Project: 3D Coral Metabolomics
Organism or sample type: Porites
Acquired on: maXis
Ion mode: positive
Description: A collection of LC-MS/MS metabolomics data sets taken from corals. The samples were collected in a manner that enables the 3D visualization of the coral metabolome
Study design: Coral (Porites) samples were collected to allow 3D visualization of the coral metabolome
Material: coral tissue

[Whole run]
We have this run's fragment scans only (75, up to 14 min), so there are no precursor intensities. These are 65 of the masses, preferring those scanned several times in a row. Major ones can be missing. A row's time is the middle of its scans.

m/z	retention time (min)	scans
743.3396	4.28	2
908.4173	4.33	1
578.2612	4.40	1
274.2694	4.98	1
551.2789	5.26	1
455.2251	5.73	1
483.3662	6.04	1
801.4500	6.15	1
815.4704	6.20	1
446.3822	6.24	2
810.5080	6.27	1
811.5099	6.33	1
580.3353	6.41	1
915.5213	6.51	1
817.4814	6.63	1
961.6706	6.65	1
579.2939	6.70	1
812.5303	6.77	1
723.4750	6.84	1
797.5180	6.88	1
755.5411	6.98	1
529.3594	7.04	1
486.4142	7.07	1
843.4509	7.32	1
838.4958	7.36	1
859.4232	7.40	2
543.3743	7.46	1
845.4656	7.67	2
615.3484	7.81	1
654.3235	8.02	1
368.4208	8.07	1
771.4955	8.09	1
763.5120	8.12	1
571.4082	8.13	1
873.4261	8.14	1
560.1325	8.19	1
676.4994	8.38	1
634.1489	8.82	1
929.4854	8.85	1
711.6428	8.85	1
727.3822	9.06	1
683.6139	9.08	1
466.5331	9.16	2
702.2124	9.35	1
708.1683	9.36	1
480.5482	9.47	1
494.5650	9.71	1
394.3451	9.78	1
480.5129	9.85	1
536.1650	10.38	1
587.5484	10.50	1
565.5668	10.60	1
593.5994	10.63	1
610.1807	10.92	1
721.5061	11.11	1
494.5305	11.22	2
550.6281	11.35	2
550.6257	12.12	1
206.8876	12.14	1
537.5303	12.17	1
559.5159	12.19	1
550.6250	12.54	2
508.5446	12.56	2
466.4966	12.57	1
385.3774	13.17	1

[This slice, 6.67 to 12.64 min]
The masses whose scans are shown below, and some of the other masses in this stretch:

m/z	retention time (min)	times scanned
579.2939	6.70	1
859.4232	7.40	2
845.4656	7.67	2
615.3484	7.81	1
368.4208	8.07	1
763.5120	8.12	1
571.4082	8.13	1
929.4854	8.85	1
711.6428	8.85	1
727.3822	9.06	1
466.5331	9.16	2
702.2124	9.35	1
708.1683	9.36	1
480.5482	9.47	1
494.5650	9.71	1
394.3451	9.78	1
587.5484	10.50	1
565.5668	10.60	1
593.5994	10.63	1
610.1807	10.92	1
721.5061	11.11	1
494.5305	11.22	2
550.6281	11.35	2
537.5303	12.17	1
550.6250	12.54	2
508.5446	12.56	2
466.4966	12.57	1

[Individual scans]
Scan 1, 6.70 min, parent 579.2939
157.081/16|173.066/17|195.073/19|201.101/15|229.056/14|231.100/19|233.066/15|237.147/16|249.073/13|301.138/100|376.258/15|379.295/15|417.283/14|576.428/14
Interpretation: Tentative composition C32H44NaO8+. This scan alone may not settle the call.

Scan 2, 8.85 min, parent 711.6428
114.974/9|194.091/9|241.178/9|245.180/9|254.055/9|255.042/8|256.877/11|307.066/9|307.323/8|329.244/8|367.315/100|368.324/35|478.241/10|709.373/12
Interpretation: Tentative composition C42H88NaO6+. This scan alone may not settle the call.

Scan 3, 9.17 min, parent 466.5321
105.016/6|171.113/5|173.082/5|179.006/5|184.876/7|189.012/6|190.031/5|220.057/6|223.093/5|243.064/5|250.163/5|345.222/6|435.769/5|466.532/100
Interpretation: Tentative composition C32H68N+. This scan alone may not settle the call.

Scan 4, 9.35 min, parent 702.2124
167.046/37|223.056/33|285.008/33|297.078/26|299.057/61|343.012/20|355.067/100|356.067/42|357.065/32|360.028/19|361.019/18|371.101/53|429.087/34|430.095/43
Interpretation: Reads as siloxane background ion. This scan alone may not settle the call. (p = 0.93)

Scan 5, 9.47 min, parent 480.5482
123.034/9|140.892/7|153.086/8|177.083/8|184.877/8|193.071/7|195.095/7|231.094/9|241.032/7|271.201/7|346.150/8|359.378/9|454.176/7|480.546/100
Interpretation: Tentative composition C33H70N+. This scan alone may not settle the call.

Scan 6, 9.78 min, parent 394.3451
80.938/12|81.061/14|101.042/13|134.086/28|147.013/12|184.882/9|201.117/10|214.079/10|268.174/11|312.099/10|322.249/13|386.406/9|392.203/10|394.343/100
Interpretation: Tentative composition C28H44N+. This scan alone may not settle the call. Some main peaks are unassigned, so the spectrum may be mixed.

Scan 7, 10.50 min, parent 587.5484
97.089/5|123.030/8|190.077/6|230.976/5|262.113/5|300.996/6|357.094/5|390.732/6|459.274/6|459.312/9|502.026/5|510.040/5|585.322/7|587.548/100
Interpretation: Ion formula C36H72N2NaO2+; adduct and structure open. Another ion of the same compound would help confirm this.

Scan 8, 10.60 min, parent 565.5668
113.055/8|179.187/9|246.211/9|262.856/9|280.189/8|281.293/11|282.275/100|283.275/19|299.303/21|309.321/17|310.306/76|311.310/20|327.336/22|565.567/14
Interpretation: Ion C36H73N2O2+, likely [M+H]+ of C36H72N2O2; structure open. Some main peaks are unassigned, so the spectrum may be mixed.

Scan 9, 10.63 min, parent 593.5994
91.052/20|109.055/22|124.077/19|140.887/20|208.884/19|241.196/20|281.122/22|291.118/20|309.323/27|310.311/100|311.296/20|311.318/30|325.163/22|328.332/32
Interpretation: Tentative composition C38H77N2O2+. This scan alone may not settle the call. Some main peaks are unassigned, so the spectrum may be mixed.

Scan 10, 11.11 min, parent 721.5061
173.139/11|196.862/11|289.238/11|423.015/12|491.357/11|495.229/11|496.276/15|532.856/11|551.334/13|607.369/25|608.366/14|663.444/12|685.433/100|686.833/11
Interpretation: Tentative composition C44H70N2O4P+. Another ion of the same compound would help confirm this. Some main peaks are unassigned, so the spectrum may be mixed.

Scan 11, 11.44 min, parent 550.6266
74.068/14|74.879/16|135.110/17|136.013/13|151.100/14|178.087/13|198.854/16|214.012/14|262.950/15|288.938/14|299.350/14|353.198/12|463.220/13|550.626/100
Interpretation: Tentative composition C38H80N+. This scan alone may not settle the call. Some main peaks are unassigned, so the spectrum may be mixed.

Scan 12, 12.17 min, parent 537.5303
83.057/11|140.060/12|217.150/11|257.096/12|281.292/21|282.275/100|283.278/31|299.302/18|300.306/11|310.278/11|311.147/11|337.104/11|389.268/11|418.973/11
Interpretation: Tentative composition C34H69N2O2+. This scan alone may not settle the call. Some main peaks are unassigned, so the spectrum may be mixed.

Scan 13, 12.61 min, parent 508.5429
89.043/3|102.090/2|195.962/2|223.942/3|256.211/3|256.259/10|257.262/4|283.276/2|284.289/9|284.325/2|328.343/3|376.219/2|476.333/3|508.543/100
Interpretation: Tentative composition C34H70NO+. This scan alone may not settle the call.

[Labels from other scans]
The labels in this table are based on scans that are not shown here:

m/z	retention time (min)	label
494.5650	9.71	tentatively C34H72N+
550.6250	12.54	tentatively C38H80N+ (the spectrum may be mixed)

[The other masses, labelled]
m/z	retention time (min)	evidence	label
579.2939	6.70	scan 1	tentatively C32H44NaO8+
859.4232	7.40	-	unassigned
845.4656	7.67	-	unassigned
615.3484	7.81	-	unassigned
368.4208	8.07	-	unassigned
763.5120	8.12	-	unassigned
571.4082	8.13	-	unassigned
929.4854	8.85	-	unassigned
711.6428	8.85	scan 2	tentatively C42H88NaO6+
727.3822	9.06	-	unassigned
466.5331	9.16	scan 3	tentatively C32H68N+
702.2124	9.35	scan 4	probably a siloxane background ion
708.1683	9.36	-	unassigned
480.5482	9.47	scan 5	tentatively C33H70N+
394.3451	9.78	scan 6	tentatively C28H44N+ (the spectrum may be mixed)
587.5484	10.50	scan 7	probably C36H72N2NaO2+
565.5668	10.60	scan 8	probably C36H72N2O2 [M+H]+ (the spectrum may be mixed)
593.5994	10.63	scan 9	tentatively C38H77N2O2+ (the spectrum may be mixed)
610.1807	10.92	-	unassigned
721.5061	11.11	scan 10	tentatively C44H70N2O4P+ (the spectrum may be mixed)
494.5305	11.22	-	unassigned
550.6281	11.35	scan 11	tentatively C38H80N+ (the spectrum may be mixed)
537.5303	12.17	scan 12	tentatively C34H69N2O2+ (the spectrum may be mixed)
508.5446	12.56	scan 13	tentatively C34H70NO+
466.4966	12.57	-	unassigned